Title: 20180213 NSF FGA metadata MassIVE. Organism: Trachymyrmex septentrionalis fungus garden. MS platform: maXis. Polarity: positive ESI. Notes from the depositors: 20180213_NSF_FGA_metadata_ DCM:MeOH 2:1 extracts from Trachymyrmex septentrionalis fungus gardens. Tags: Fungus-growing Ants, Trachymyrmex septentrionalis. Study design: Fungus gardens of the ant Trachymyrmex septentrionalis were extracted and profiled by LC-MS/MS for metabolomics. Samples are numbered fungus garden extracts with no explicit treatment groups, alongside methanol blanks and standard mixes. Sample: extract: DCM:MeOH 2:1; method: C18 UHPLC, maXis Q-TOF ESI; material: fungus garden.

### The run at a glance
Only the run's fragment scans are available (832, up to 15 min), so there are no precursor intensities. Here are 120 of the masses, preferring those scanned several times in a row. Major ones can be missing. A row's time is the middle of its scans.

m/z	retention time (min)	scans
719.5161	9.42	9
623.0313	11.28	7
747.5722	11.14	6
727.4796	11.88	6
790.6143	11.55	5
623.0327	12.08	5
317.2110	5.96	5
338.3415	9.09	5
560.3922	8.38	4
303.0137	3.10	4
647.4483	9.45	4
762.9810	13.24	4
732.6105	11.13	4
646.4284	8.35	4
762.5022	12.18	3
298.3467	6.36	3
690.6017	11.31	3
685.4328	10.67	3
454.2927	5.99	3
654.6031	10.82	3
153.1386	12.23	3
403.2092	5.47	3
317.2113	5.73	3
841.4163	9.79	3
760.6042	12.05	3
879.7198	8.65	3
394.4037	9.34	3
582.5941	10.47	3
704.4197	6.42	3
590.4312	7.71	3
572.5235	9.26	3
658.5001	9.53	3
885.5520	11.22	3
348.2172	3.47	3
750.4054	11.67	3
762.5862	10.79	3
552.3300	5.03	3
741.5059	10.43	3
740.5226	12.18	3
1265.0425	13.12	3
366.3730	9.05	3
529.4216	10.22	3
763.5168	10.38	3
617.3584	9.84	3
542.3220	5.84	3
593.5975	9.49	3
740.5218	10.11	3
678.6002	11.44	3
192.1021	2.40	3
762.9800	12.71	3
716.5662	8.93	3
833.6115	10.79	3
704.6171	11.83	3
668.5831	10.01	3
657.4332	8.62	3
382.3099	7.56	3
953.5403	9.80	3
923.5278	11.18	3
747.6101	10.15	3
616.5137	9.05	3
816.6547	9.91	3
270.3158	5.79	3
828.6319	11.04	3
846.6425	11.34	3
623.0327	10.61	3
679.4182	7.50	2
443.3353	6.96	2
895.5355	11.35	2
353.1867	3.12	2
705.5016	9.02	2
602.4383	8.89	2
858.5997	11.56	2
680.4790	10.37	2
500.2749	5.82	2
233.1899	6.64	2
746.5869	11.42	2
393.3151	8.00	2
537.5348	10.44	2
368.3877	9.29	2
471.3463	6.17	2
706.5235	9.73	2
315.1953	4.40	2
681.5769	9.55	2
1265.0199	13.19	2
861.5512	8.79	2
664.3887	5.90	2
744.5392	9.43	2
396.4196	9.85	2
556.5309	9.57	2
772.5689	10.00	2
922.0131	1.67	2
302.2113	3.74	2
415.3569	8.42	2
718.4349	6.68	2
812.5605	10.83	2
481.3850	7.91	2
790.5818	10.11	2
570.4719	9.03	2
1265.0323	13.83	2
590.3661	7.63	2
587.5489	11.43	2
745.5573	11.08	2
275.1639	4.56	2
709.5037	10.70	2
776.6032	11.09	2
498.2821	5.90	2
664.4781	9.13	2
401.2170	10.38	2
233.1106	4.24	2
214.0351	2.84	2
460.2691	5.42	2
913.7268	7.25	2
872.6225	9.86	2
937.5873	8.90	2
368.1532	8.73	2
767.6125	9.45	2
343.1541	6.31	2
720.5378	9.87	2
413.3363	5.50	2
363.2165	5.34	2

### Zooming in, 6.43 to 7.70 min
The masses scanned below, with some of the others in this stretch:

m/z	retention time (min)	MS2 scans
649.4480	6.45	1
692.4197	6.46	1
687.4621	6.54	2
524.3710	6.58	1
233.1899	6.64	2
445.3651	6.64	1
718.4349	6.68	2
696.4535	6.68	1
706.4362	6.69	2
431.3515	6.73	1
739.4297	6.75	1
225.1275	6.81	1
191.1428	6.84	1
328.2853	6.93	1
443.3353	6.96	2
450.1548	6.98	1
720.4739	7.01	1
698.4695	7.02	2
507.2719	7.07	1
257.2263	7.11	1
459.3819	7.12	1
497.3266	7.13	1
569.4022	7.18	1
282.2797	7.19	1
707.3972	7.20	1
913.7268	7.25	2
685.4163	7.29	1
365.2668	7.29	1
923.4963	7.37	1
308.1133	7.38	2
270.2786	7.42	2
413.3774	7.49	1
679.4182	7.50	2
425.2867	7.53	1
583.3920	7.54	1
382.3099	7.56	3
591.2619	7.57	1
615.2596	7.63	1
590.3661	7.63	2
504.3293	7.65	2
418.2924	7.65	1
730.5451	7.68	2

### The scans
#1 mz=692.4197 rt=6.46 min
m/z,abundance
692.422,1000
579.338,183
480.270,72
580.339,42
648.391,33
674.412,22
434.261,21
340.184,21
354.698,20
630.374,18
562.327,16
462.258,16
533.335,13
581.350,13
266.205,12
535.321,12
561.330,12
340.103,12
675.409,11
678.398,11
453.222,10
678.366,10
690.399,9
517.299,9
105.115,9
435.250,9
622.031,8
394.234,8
Likely formula C33H59N5O9 ([M+Na]+, ion C33H59N5NaO9+). Estimated probability 0.93.
Peak formulas, by exact mass: 692.422 = precursor; 678.398 = C32H57N5NaO9+; 674.412 = C33H57N5NaO8+; 630.374 = C32H53N3NaO8+; 435.250 = C23H35N2O6+; 266.205 = C11H28N3O4+
Chance of each structure for C33H59N5O9 [M+Na]+: Stephensiolide I, CCCCCCCCCCCC(=O)NC1C(=O)NC(CO)C(=O)NC(CO)C(=O)NC(C(C)C)C(=O)NC(C(C)CC)C(=O)OC1C: 41%; not listed: 59%

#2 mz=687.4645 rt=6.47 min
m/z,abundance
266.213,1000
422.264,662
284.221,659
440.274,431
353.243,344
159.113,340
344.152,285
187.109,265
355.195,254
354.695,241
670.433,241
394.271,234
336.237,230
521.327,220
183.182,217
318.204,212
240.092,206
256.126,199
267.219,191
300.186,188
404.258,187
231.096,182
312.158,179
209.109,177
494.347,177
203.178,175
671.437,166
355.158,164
Comes out with scan 1, and the two masses fit one molecule, C33H59N5O9, as [M+Na]+ there and [M+NH4]+ here. The ion is then C33H63N6O9+.
Peak formulas, by exact mass: 671.437 = C32H59N6O9+; 670.433 = C33H60N5O9+; 521.327 = C22H45N6O8+; 494.347 = C28H48NO6+; 422.264 = C22H36N3O5+; 394.271 = C21H36N3O4+; 344.152 = C20H18N5O+; 312.158 = C19H22NO3+; 300.186 = C9H26N5O6+; 284.221 = C16H30NO3+; 266.213 = C16H28NO2+; 240.092 = C5H14N5O6+; 203.178 = C15H23+; 159.113 = C7H15N2O2+

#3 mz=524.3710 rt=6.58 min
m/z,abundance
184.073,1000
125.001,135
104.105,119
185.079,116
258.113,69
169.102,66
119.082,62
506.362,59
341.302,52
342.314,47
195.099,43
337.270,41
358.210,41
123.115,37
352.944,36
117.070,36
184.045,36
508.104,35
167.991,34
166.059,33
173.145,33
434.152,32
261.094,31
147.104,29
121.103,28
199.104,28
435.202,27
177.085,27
LPC 18:0, C26H54NO7P, [M+H]+; lysophosphatidylcholine by its class-specific fragments.
Peak formulas, by exact mass: 506.362 = C26H53NO6P+; 342.314 = C24H40N+; 341.302 = C21H41O3+; 184.073 = C5H15NO4P+; 169.102 = C13H13+; 104.105 = C5H14NO+

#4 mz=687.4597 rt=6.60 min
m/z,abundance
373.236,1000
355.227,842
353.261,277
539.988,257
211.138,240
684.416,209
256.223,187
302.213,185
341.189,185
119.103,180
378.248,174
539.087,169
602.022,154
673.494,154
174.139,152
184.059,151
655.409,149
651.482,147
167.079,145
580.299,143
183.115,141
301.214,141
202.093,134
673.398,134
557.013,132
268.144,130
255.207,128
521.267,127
Appears at about the same time as scan 1, and together they fit one molecule, C33H59N5O9, as [M+Na]+ there and [M+NH4]+ here. Going by this scan only: Mass differences fit HCl to 651.482.

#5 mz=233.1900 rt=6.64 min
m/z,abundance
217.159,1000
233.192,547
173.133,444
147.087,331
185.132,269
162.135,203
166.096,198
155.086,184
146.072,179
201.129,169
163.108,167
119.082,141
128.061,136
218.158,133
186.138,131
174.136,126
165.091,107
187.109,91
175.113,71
Ion formula probably C16H25O+.

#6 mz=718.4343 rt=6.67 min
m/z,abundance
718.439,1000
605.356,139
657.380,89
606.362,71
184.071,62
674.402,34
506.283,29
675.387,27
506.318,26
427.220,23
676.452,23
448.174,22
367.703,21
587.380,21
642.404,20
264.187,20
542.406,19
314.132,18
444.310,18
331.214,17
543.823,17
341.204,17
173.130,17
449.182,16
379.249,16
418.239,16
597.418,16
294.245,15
Formula candidates: C34H65NNaO13+ 0.09. Mass differences fit C6H8O6 to 542.406.

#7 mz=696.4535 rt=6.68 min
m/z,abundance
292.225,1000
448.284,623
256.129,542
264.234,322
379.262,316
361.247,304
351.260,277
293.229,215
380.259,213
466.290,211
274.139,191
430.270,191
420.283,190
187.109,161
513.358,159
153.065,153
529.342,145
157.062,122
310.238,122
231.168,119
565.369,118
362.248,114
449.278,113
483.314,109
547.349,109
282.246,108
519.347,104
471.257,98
Likely formula C35H61N5O9 ([M+H]+, ion C35H62N5O9+). Estimated probability 0.96. Likely class: Peptidomimetics.
Peak formulas, by exact mass: 513.358 = C32H49O5+; 471.257 = C24H39O9+; 449.278 = C23H37N4O5+; 430.270 = C24H36N3O4+; 380.259 = C25H34NO2+; 379.262 = C26H35O2+; 361.247 = C21H33N2O3+; 351.260 = C15H35N4O5+; 310.238 = C18H32NO3+; 292.225 = C18H30NO2+; 274.139 = C11H20N3O5+; 256.129 = C11H18N3O4+; 187.109 = C8H15N2O3+; 157.062 = C6H9N2O3+; 153.065 = C7H9N2O2+
Chance of each structure for C35H61N5O9 [M+H]+: Stephensiolide J, CCCCCCCCC=CCCCC(=O)NC1C(=O)NC(CO)C(=O)NC(CO)C(=O)NC(C(C)C)C(=O)NC(C(C)CC)C(=O)OC1C: 18%; not listed: 82%

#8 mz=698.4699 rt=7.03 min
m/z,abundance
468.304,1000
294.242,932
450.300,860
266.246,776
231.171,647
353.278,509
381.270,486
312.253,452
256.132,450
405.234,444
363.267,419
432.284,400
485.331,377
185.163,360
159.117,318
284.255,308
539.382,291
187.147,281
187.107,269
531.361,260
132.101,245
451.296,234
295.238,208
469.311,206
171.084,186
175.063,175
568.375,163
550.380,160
Ion formula probably C36H70NNaO8P+. This ion alone may not settle the call. Estimated probability 0.60.
Peak formulas, by exact mass: 568.375 = C29H56NNaO6P+; 451.296 = C24H45NaO4P+; 450.300 = C22H45NO6P+; 312.253 = C18H34NO3+; 231.171 = C14H24NaO+; 187.147 = C14H19+; 187.107 = C11H16NaO+; 159.117 = C12H15+; 132.101 = C6H14NO2+

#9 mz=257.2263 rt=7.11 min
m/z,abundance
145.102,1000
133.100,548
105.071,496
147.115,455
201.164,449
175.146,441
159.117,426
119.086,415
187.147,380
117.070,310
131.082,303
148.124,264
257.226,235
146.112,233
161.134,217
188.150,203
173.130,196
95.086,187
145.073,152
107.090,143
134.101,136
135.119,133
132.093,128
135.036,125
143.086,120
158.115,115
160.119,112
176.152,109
The ion is C19H29+. Estimated probability 0.99.
Peak formulas, by exact mass: 257.226 = precursor; 201.164 = C15H21+; 187.147 = C14H19+; 159.117 = C12H15+; 147.115 = C11H15+; 145.102 = C11H13+; 143.086 = C11H11+; 133.100 = C10H13+; 119.086 = C9H11+; 117.070 = C9H9+; 105.071 = C8H9+; 95.086 = C7H11+

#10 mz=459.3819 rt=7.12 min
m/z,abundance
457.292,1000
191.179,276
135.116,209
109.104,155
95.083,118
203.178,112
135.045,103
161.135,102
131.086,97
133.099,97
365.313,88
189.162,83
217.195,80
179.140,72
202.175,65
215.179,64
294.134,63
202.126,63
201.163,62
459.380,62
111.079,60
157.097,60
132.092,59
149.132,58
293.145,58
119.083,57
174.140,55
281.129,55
Ion formula probably C30H51O3+. Some main peaks are unassigned, so the spectrum may be mixed.

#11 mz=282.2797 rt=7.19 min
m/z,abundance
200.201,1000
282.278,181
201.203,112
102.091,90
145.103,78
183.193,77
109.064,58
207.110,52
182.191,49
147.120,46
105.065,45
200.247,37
Likely formula C18H35NO ([M+H]+, ion C18H36NO+). Estimated probability 0.95.
Peak formulas, by exact mass: 282.278 = precursor; 200.201 = C12H26NO+; 182.191 = C12H24N+; 109.064 = C7H9O+; 102.091 = C5H12NO+
Chance of each structure for C18H35NO [M+H]+: N-cyclohexyldodecanamide, CCCCCCCCCCCC(=O)NC1CCCCC1: 46%; not listed: 54%

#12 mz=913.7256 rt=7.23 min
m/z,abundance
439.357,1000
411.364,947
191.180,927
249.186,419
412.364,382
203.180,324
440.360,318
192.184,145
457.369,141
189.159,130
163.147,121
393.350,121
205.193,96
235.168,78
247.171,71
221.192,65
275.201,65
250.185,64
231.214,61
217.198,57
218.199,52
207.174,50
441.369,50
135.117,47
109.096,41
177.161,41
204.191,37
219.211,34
The ion is C60H97O6+. Estimated probability 0.96.
Peak formulas, by exact mass: 457.369 = C30H49O3+; 441.369 = C30H49O2+; 439.357 = C30H47O2+; 411.364 = C29H47O+; 393.350 = C29H45+; 275.201 = C18H27O2+; 249.186 = C16H25O2+; 235.168 = C15H23O2+; 207.174 = C14H23O+; 205.193 = C15H25+; 203.180 = C15H23+; 191.180 = C14H23+; 163.147 = C12H19+; 135.117 = C10H15+

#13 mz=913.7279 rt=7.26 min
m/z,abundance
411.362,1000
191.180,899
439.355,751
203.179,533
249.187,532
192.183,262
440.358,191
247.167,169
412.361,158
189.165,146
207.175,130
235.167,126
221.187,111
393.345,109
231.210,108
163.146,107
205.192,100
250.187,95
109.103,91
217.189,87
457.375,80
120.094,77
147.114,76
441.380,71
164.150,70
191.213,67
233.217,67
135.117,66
The ion is C60H97O6+. Estimated probability 0.96.
Peak formulas, by exact mass: 439.355 = C30H47O2+; 411.362 = C29H47O+; 247.167 = C16H23O2+; 235.167 = C15H23O2+; 231.210 = C17H27+; 207.175 = C14H23O+; 203.179 = C15H23+; 191.180 = C14H23+; 135.117 = C10H15+

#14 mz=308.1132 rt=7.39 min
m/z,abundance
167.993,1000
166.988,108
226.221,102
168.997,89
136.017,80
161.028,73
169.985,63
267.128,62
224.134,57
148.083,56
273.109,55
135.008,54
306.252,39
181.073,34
Reads as metal adduct ion. Estimated probability 0.52.

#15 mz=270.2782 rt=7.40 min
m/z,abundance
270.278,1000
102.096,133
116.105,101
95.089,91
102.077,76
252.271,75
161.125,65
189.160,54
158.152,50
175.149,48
Ion formula probably C17H36NO+.

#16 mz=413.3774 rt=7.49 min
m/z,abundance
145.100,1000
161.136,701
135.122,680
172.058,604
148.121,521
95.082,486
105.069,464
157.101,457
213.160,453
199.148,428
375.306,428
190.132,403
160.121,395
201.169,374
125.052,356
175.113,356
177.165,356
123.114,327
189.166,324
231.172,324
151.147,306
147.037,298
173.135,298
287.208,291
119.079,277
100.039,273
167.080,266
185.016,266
The ion is C29H49O+. Some main peaks are unassigned, so the spectrum may be mixed.

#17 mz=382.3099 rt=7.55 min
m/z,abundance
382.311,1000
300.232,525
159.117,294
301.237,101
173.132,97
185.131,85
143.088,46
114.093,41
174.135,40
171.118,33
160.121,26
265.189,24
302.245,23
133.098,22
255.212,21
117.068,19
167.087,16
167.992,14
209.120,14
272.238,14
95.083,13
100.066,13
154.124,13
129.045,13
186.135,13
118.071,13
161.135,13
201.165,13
Likely formula C26H39NO ([M+H]+, ion C26H40NO+). Estimated probability 0.96. Likely class: Prenol lipids.
Peak formulas, by exact mass: 382.311 = precursor; 300.232 = C20H30NO+; 185.131 = C14H17+; 173.132 = C13H17+; 159.117 = C12H15+
Chance of each structure for C26H39NO [M+H]+: CC(C)c1ccc2c(c1)CCC1C(C)(C(=O)NC3CCCCC3)CCCC21C: 48%; C=C1CC23CCC4C(C)(C(=O)NC5CCCCC5)CCCC4(C)C2=CCC1C3: 12%; not listed: 40%

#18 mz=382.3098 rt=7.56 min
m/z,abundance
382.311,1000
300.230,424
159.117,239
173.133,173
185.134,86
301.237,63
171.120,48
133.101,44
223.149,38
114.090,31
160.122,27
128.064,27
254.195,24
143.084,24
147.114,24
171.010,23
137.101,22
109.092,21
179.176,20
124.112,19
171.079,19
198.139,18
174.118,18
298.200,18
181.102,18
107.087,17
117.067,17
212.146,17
Likely formula C26H39NO ([M+H]+, ion C26H40NO+). Estimated probability 0.94. Likely class: Prenol lipids.
Peak formulas, by exact mass: 382.311 = precursor; 300.230 = C20H30NO+; 223.149 = C17H19+; 181.102 = C14H13+; 173.133 = C13H17+; 171.079 = C12H11O+; 159.117 = C12H15+; 143.084 = C11H11+; 133.101 = C10H13+; 124.112 = C8H14N+; 114.090 = C6H12NO+
Chance of each structure for C26H39NO [M+H]+: CC(C)c1ccc2c(c1)CCC1C(C)(C(=O)NC3CCCCC3)CCCC21C: 48%; C=C1CC23CCC4C(C)(C(=O)NC5CCCCC5)CCCC4(C)C2=CCC1C3: 12%; not listed: 40%

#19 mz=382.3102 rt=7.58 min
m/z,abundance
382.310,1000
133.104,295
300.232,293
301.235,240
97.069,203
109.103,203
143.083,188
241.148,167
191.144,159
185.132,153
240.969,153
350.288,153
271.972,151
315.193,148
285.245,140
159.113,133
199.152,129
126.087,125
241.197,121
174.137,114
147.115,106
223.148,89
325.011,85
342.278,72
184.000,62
The ion is C26H40NO+. A better scan would help confirm this. Some main peaks are unassigned, so the spectrum may be mixed.

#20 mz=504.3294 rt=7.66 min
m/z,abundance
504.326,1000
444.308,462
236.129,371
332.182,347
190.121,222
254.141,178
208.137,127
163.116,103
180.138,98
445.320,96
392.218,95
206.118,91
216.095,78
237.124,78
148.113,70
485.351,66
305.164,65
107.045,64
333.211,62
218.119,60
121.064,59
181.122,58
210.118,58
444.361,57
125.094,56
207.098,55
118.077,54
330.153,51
Mass differences fit C2H4O2 to 444.308. Low-mass fragments fit 148.113 C10H14N+.

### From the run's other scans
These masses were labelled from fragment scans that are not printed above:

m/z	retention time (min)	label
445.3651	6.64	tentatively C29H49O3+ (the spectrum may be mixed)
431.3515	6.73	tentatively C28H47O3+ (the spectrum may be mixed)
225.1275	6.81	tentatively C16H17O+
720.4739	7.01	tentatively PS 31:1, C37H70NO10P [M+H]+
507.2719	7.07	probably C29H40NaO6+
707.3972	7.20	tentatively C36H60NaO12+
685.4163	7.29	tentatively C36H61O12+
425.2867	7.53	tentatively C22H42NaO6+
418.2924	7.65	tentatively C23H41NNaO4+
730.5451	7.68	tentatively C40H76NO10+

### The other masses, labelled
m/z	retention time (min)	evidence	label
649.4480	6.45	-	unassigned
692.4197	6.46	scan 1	probably C33H59N5O9 [M+Na]+
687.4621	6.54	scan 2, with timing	probably [M+NH4]+ of the molecule that gives 692.4197 (C33H59N5O9)
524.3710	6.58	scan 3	LPC 18:0, C26H54NO7P [M+H]+
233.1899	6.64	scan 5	tentatively C16H25O+
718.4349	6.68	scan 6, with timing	probably [M+Na]+ of the molecule that gives 696.4535 (C35H61N5O9)
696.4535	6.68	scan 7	probably C35H61N5O9 [M+H]+
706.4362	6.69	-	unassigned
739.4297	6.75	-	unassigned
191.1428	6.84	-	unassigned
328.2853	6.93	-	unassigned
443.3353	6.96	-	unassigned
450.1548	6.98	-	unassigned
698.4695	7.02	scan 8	tentatively C36H70NNaO8P+
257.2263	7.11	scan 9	C19H29+
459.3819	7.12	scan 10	tentatively C30H51O3+ (the spectrum may be mixed)
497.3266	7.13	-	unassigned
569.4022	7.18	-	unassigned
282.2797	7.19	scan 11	probably C18H35NO [M+H]+
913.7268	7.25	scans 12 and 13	C60H97O6+
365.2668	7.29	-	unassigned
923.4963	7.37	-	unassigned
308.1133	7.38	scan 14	probably a metal adduct ion
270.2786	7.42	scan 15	tentatively C17H36NO+
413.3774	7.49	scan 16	probably C29H49O+ (the spectrum may be mixed)
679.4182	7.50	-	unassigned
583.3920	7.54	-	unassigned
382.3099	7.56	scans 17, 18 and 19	probably C26H39NO [M+H]+
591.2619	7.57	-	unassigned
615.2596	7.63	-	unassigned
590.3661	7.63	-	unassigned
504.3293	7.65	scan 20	unassigned

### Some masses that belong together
- At 6.46 min, 2 masses probably come from one molecule, C33H59N5O9: 692.4197 [M+Na]+ and 687.4621 [M+NH4]+.
- At 6.68 min, 2 masses probably come from one molecule, C35H61N5O9: 696.4535 [M+H]+ and 718.4349 [M+Na]+.